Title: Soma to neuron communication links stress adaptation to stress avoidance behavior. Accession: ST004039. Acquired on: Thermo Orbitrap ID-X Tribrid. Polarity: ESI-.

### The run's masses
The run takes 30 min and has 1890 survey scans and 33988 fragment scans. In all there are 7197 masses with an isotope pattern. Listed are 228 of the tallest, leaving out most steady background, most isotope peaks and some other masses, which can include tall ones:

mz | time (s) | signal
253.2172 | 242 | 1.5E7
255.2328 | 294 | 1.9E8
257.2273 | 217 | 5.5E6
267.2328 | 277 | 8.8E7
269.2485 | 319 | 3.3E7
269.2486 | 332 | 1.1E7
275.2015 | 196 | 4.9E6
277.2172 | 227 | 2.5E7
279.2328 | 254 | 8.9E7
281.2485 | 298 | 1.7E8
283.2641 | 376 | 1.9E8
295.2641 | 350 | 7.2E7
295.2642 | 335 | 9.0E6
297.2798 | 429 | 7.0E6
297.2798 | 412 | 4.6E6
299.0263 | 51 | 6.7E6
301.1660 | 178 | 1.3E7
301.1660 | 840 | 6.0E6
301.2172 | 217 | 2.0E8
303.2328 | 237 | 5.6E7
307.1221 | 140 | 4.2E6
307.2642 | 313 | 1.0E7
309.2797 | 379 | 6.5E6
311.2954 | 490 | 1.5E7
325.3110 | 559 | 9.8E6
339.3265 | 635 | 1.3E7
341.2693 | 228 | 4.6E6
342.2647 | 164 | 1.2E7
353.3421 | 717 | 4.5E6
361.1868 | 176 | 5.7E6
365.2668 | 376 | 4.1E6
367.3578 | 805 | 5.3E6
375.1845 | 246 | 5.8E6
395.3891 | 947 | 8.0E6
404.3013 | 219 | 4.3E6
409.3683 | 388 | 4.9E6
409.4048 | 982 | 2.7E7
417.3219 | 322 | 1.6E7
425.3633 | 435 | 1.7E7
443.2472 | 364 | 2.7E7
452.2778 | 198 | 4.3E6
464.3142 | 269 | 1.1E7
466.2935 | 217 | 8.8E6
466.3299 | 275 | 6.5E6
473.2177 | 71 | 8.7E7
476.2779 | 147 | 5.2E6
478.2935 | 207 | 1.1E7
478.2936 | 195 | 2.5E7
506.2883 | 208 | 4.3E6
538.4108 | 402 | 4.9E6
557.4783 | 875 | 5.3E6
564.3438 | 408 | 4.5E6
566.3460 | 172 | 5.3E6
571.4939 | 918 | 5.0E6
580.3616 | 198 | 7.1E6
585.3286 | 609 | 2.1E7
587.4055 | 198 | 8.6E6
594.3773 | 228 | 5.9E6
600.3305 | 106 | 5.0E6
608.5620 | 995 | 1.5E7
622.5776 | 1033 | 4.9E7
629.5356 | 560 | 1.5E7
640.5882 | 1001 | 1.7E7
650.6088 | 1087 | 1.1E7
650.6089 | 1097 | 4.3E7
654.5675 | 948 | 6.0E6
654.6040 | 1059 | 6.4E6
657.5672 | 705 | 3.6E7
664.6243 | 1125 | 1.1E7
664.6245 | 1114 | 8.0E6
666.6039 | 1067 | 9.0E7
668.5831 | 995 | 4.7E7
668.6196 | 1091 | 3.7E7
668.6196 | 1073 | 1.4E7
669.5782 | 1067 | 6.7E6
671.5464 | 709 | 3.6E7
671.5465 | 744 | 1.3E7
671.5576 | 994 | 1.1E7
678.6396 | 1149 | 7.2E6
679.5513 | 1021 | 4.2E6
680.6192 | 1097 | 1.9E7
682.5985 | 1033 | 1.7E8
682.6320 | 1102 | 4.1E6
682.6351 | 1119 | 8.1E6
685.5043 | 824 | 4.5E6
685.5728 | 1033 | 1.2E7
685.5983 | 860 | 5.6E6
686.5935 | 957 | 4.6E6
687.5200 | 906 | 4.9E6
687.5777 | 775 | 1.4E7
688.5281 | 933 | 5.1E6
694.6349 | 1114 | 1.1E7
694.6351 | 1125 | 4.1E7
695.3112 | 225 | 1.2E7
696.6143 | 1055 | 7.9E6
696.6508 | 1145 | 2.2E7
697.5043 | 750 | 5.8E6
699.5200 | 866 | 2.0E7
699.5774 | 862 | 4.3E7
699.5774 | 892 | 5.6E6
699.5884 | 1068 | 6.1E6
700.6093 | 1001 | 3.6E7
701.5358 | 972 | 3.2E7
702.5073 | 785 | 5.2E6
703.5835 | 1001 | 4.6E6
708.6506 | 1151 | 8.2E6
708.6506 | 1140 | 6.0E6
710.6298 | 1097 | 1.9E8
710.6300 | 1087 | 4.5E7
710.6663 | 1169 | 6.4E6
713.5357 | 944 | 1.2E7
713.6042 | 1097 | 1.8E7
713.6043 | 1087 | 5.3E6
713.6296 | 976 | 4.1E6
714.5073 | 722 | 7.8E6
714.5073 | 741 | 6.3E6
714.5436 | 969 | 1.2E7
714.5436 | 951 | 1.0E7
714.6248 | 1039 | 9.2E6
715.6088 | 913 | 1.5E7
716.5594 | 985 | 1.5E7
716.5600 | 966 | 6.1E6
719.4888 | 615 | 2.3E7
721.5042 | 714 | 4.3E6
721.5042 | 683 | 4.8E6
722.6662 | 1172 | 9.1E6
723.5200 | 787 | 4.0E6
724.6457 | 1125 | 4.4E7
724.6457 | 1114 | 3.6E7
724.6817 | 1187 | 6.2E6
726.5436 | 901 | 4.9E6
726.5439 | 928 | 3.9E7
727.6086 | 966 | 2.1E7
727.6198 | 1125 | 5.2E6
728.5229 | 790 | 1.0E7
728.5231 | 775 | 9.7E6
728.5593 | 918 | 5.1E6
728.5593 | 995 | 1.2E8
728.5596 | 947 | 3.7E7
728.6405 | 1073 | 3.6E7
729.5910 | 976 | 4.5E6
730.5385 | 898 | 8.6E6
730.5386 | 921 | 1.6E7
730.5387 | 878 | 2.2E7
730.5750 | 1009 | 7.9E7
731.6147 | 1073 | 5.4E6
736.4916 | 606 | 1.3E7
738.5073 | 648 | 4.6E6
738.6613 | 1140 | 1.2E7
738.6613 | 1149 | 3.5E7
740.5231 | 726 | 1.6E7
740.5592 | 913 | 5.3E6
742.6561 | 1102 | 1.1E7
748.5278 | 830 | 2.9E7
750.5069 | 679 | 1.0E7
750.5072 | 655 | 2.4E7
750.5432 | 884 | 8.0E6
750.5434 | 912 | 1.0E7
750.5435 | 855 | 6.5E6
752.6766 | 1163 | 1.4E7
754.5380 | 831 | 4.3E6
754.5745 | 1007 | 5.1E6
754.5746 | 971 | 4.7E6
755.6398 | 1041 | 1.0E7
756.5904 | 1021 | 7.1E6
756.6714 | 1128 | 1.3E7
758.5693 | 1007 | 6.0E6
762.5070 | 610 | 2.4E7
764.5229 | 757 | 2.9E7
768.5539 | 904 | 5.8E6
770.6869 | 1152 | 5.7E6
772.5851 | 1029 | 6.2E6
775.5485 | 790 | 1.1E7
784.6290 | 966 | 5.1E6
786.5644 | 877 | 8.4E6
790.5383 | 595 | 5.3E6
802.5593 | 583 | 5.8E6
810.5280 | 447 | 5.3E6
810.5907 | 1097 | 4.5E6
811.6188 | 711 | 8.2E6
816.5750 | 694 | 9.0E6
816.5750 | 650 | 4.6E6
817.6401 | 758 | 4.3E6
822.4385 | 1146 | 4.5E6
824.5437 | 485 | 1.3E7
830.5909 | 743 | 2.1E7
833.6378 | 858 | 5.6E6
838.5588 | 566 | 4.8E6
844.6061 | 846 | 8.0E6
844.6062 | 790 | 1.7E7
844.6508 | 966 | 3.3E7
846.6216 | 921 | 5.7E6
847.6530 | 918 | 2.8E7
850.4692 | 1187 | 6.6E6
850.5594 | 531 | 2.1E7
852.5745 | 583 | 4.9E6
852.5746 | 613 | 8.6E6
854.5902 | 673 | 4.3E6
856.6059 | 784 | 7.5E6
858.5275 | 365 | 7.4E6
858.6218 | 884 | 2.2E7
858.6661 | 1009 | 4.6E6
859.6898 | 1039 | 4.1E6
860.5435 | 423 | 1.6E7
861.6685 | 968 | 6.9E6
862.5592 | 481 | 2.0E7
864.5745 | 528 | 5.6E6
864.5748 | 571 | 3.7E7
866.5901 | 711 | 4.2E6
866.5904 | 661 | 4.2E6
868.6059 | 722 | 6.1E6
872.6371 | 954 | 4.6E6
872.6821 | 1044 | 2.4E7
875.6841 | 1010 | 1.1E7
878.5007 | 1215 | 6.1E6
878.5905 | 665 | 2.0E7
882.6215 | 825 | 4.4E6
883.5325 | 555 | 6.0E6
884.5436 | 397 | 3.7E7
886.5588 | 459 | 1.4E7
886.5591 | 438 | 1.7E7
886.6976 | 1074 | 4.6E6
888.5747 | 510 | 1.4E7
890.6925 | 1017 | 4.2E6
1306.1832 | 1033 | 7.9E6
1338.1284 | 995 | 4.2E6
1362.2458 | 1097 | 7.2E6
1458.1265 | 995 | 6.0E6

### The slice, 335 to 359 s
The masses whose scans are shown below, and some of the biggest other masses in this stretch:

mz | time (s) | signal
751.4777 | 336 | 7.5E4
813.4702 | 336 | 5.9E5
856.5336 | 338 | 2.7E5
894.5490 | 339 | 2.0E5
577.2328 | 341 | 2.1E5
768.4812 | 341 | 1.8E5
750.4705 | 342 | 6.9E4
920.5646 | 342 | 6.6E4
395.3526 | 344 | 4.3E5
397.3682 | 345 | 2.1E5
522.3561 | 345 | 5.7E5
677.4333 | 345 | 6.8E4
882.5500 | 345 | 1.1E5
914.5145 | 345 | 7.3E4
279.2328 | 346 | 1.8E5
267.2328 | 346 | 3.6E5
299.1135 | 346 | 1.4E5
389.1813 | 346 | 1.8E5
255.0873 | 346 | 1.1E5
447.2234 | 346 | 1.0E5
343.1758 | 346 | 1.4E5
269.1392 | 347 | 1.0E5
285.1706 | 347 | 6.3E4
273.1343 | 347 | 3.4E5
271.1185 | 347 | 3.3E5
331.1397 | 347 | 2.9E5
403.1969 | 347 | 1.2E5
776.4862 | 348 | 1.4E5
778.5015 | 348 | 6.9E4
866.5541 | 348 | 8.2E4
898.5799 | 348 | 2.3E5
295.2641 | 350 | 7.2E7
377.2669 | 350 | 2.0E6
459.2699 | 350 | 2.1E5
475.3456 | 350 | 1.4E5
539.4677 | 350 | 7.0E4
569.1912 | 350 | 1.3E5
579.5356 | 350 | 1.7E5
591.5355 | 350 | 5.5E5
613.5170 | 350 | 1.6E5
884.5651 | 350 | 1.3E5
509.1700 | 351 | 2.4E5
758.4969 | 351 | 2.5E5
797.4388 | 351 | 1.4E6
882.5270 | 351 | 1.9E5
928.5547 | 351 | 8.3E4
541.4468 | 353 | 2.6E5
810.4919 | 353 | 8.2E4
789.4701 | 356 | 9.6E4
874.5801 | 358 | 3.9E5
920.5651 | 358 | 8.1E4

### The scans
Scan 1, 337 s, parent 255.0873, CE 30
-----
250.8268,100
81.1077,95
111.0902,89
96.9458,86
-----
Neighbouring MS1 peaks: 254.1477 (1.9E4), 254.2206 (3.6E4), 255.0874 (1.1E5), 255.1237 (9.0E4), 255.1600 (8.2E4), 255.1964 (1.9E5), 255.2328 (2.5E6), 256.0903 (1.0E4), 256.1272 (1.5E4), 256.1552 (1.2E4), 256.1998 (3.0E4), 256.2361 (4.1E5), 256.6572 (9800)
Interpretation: Ion formula C12H15O6-; adduct and structure open. This scan alone may not settle the call. The spectrum may be mixed.

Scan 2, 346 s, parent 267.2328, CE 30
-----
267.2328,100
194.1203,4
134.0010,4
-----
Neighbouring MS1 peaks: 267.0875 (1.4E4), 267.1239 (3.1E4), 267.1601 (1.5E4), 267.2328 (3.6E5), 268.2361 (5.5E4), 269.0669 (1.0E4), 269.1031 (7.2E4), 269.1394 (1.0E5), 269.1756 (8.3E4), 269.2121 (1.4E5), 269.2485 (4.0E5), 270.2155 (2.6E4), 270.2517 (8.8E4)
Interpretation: Ion formula C17H31O2-; adduct and structure open. This scan alone may not settle the call.

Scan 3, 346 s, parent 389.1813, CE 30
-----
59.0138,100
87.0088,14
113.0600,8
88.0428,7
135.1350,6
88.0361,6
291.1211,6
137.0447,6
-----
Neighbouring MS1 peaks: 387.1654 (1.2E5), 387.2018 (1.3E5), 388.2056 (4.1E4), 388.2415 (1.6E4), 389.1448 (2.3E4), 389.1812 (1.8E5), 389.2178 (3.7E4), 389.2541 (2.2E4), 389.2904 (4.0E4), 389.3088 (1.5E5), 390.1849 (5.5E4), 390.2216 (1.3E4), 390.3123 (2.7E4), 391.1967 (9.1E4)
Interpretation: Ion formula C18H29O9-; adduct and structure open. This scan alone may not settle the call. Confidence 0.96. The spectrum may be mixed.
Peak formulas, by exact mass:
- m/z 59.0138 C2H3O2-
- m/z 87.0088 C3H3O3-
- m/z 113.0600 C6H9O2-
- m/z 137.0447 C4H9O5-

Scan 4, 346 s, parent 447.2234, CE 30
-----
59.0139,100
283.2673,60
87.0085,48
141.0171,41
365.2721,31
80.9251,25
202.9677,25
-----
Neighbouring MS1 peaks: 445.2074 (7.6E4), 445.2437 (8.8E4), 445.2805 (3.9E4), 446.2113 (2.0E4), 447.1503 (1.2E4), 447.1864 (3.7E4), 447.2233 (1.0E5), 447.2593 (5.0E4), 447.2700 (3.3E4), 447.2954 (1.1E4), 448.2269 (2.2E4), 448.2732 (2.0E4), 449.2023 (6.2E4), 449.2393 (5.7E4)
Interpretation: Best ion formula, uncertain: C21H35O10-. This scan alone may not settle the call. Much of the strong signal is not assigned to this ion. The spectrum may be mixed.

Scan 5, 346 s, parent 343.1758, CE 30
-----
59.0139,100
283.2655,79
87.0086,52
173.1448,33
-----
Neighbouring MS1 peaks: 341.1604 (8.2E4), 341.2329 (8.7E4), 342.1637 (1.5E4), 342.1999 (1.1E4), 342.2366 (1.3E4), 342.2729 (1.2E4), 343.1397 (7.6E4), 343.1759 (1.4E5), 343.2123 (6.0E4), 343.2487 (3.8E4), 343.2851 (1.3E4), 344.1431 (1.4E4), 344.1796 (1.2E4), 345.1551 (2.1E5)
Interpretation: Best ion formula, uncertain: C17H27O7-. This scan alone may not settle the call. Confidence 0.86. The spectrum may be mixed.
Peak formulas, by exact mass:
- m/z 59.0139 C2H3O2-
- m/z 87.0086 C3H3O3-

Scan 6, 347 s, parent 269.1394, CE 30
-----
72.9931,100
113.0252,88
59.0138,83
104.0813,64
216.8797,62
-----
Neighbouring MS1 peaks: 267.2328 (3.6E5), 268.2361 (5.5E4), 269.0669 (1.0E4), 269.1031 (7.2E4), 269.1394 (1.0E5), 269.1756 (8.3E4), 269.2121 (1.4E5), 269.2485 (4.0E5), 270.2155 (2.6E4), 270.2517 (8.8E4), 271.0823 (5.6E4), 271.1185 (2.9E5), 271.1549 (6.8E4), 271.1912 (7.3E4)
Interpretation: Best ion formula, uncertain: C14H21O5-. Confidence 0.69. The spectrum may be mixed.
Peak formulas, by exact mass:
- m/z 59.0138 C2H3O2-
- m/z 72.9931 C2HO3-
- m/z 113.0252 C5H5O3-

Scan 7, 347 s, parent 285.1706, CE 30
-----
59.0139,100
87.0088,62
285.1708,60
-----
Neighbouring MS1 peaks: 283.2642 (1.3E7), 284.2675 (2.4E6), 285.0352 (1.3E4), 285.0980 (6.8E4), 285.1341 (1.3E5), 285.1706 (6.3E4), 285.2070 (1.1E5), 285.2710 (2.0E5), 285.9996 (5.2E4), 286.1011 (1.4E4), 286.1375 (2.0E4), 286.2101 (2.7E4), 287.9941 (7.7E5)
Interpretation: Ion formula C15H25O5-; adduct and structure open. Confidence 0.93.
Peak formulas, by exact mass:
- m/z 59.0139 C2H3O2-
- m/z 87.0088 C3H3O3-
- m/z 285.1708 C15H25O5- (precursor)

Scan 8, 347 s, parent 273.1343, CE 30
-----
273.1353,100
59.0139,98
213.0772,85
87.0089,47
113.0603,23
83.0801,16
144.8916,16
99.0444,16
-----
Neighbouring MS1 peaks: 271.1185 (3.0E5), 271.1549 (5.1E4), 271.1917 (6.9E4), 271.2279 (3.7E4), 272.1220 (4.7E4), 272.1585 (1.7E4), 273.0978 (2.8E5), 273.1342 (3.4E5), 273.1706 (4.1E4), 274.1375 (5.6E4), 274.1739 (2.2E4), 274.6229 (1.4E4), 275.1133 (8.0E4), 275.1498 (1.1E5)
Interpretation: Ion formula C13H21O6-; adduct and structure open. Confidence 1.00.
Peak formulas, by exact mass:
- m/z 59.0139 C2H3O2-
- m/z 87.0089 C3H3O3-
- m/z 99.0444 C5H7O2-
- m/z 113.0603 C6H9O2-
- m/z 213.0772 C10H13O5-
- m/z 273.1353 C13H21O6- (precursor)

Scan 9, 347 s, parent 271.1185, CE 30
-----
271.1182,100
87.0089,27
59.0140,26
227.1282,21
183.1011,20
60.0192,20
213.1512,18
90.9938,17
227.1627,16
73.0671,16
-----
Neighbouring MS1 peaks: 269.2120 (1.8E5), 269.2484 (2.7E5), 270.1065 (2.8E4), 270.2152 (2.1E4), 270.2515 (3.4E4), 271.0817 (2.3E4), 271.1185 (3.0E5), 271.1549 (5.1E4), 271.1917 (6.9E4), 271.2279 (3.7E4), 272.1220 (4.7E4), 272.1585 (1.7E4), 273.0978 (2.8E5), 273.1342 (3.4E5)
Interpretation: Ion formula C13H19O6-; adduct and structure open. This scan alone may not settle the call.

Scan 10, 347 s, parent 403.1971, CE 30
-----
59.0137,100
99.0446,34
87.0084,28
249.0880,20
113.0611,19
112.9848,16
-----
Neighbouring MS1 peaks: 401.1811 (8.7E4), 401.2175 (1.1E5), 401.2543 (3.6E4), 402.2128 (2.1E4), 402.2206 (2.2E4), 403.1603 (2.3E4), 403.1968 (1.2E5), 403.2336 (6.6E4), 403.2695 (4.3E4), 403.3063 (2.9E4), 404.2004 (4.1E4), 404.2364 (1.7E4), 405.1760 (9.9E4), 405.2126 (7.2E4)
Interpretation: Best ion formula, uncertain: C19H31O9-. Confidence 0.88. The spectrum may be mixed.
Peak formulas, by exact mass:
- m/z 59.0137 C2H3O2-
- m/z 87.0084 C3H3O3-
- m/z 99.0446 C5H7O2-
- m/z 113.0611 C6H9O2-

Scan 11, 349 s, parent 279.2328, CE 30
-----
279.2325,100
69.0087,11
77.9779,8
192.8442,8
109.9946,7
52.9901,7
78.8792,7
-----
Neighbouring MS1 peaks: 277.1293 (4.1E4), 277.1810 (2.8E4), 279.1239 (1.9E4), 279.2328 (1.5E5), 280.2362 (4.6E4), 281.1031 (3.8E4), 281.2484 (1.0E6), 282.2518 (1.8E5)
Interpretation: Best ion formula, uncertain: C18H31O2-. This scan alone may not settle the call.

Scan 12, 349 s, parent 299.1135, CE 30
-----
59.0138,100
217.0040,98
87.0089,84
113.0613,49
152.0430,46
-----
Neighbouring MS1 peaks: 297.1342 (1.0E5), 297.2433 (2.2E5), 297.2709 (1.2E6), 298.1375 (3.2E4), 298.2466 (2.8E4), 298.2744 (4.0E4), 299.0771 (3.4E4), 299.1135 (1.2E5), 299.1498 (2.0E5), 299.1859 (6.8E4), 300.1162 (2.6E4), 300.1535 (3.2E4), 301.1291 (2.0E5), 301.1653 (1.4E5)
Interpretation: Best ion formula, uncertain: C14H19O7-. Confidence 0.54. The spectrum may be mixed.
Peak formulas, by exact mass:
- m/z 59.0138 C2H3O2-
- m/z 87.0089 C3H3O3-
- m/z 113.0613 C6H9O2-

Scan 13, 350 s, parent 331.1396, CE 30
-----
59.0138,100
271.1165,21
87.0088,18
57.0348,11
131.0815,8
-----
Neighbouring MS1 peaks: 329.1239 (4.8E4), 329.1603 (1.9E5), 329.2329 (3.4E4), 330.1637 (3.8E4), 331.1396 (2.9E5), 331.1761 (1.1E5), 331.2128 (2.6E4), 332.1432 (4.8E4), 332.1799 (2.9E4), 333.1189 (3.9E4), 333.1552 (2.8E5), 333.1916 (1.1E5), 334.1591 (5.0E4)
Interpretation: Ion formula C15H23O8-; adduct and structure open. Confidence 0.99.
Peak formulas, by exact mass:
- m/z 57.0348 C3H5O-
- m/z 59.0138 C2H3O2-
- m/z 87.0088 C3H3O3-

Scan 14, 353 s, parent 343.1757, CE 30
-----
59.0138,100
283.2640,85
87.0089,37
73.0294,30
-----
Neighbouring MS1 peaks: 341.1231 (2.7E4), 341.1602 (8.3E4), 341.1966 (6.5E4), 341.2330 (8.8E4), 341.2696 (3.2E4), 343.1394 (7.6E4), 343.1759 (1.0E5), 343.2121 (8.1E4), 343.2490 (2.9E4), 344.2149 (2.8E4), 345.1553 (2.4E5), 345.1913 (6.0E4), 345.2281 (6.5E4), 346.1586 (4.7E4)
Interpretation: Ion formula C17H27O7-; adduct and structure open. This scan alone may not settle the call. Confidence 0.94. The spectrum may be mixed.
Peak formulas, by exact mass:
- m/z 59.0138 C2H3O2-
- m/z 73.0294 C3H5O2-
- m/z 87.0089 C3H3O3-

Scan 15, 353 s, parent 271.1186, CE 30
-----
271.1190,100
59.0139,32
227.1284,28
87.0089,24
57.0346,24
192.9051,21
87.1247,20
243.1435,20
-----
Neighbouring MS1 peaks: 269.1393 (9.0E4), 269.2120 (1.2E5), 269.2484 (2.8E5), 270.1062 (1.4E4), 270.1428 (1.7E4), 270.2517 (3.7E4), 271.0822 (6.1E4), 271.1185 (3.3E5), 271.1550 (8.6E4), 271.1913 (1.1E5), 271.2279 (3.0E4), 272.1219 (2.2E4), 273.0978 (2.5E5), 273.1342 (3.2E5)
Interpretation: Ion formula C13H19O6-; adduct and structure open. This scan alone may not settle the call. Confidence 0.97.
Peak formulas, by exact mass:
- m/z 57.0346 C3H5O-
- m/z 59.0139 C2H3O2-
- m/z 87.0089 C3H3O3-
- m/z 227.1284 C12H19O4-
- m/z 271.1190 C13H19O6- (precursor)

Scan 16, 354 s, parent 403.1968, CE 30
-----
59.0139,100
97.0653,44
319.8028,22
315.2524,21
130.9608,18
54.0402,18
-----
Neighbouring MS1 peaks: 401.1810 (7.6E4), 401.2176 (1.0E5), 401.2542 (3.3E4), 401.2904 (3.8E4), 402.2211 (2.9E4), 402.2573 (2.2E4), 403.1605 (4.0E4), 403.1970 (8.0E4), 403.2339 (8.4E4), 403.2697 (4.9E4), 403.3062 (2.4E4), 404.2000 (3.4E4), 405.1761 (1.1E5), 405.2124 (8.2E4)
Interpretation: Best ion formula, uncertain: C19H31O9-. Confidence 0.64. The spectrum may be mixed.
Peak formulas, by exact mass:
- m/z 59.0139 C2H3O2-
- m/z 97.0653 C6H9O-

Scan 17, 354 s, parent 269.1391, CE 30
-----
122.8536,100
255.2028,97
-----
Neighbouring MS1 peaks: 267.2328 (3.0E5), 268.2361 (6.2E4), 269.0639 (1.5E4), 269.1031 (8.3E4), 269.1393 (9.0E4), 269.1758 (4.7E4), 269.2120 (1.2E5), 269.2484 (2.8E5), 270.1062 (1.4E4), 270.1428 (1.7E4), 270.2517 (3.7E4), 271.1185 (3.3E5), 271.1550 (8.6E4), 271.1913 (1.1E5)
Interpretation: Best ion formula, uncertain: C14H21O5-. This scan alone may not settle the call. The spectrum may be mixed.

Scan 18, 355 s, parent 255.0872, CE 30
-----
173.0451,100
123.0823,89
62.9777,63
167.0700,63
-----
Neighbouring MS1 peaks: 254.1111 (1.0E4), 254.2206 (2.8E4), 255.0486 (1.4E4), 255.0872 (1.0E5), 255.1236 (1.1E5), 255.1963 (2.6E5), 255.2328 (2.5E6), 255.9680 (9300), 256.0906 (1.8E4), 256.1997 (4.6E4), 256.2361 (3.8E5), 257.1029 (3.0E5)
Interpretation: Best ion formula, uncertain: C12H15O6-. This scan alone may not settle the call. Confidence 0.90. The spectrum may be mixed.
Peak formulas, by exact mass:
- m/z 123.0823 C8H11O-
- m/z 173.0451 C7H9O5-

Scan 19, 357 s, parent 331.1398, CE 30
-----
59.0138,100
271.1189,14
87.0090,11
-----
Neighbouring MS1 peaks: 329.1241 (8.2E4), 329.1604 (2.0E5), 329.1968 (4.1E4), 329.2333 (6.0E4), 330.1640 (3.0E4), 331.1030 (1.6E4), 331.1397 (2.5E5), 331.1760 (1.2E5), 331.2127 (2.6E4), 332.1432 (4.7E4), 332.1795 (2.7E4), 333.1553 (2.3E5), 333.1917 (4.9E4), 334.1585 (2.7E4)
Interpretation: Ion formula C15H23O8-; adduct and structure open. Confidence 0.99.
Peak formulas, by exact mass:
- m/z 59.0138 C2H3O2-
- m/z 87.0090 C3H3O3-
- m/z 271.1189 C13H19O6-

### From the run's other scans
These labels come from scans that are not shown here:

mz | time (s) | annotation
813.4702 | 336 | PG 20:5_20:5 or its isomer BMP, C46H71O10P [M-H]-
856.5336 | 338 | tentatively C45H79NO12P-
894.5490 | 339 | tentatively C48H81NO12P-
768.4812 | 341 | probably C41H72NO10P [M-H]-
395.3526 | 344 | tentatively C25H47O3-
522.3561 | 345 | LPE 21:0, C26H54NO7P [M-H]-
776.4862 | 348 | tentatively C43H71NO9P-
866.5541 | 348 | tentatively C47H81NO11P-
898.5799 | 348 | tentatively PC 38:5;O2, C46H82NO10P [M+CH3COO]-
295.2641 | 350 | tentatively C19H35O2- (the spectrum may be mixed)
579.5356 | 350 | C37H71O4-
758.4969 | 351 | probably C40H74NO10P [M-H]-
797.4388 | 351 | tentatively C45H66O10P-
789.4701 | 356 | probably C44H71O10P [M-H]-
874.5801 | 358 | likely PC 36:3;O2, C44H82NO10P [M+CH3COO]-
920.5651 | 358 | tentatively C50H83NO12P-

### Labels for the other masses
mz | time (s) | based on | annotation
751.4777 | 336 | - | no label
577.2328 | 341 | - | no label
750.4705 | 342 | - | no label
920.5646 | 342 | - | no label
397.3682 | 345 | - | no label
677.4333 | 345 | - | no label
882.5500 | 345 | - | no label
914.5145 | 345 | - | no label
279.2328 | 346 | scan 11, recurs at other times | tentatively C18H31O2- (perhaps background, or a peak's tail)
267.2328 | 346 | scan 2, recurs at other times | probably C17H31O2- (perhaps background, or a peak's tail)
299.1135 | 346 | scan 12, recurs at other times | tentatively C14H19O7- (the spectrum may be mixed) (perhaps background, or a peak's tail)
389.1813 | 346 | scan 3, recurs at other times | probably C18H29O9- (the spectrum may be mixed) (perhaps background, or a peak's tail)
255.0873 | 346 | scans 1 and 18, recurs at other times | probably C12H15O6- (the spectrum may be mixed) (perhaps background, or a peak's tail)
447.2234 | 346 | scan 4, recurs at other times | tentatively C21H35O10- (the spectrum may be mixed) (perhaps background, or a peak's tail)
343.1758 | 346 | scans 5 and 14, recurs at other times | tentatively C17H27O7- (the spectrum may be mixed) (perhaps background, or a peak's tail)
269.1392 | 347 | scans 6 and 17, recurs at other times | tentatively C14H21O5- (the spectrum may be mixed) (perhaps background, or a peak's tail)
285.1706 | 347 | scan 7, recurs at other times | C15H25O5- (perhaps background, or a peak's tail)
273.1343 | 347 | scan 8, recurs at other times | C13H21O6- (perhaps background, or a peak's tail)
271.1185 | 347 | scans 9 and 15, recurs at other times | probably C13H19O6- (perhaps background, or a peak's tail)
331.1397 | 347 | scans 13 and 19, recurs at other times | C15H23O8- (perhaps background, or a peak's tail)
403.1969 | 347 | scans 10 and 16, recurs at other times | tentatively C19H31O9- (the spectrum may be mixed) (perhaps background, or a peak's tail)
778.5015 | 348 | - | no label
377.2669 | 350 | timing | probably [M-H+CH3COONa]- of the molecule that gives 295.2641 (tentatively C19H36O2)
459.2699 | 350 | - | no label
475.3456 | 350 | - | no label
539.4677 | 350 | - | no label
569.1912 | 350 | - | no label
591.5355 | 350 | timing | probably [2M-H]- of the molecule that gives 295.2641 (tentatively C19H36O2)
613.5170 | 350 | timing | probably [2M+Na-2H]- of the molecule that gives 295.2641 (tentatively C19H36O2)
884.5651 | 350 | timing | probably [M+HCOO]- of the molecule that gives 898.5799 (tentatively PC 38:5;O2)
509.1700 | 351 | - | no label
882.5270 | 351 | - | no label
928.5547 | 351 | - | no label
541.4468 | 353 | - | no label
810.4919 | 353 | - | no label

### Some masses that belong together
- At 348 s, 2 masses probably come from one molecule, tentatively PC 38:5;O2 (C46H82NO10P): 898.5799 [M+CH3COO]- and 884.5651 [M+HCOO]-.
- At 350 s, 4 masses probably come from one molecule, C19H36O2: 295.2641 [M-H]-, 377.2669 [M-H+CH3COONa]-, 591.5355 [2M-H]- and 613.5170 [2M+Na-2H]-.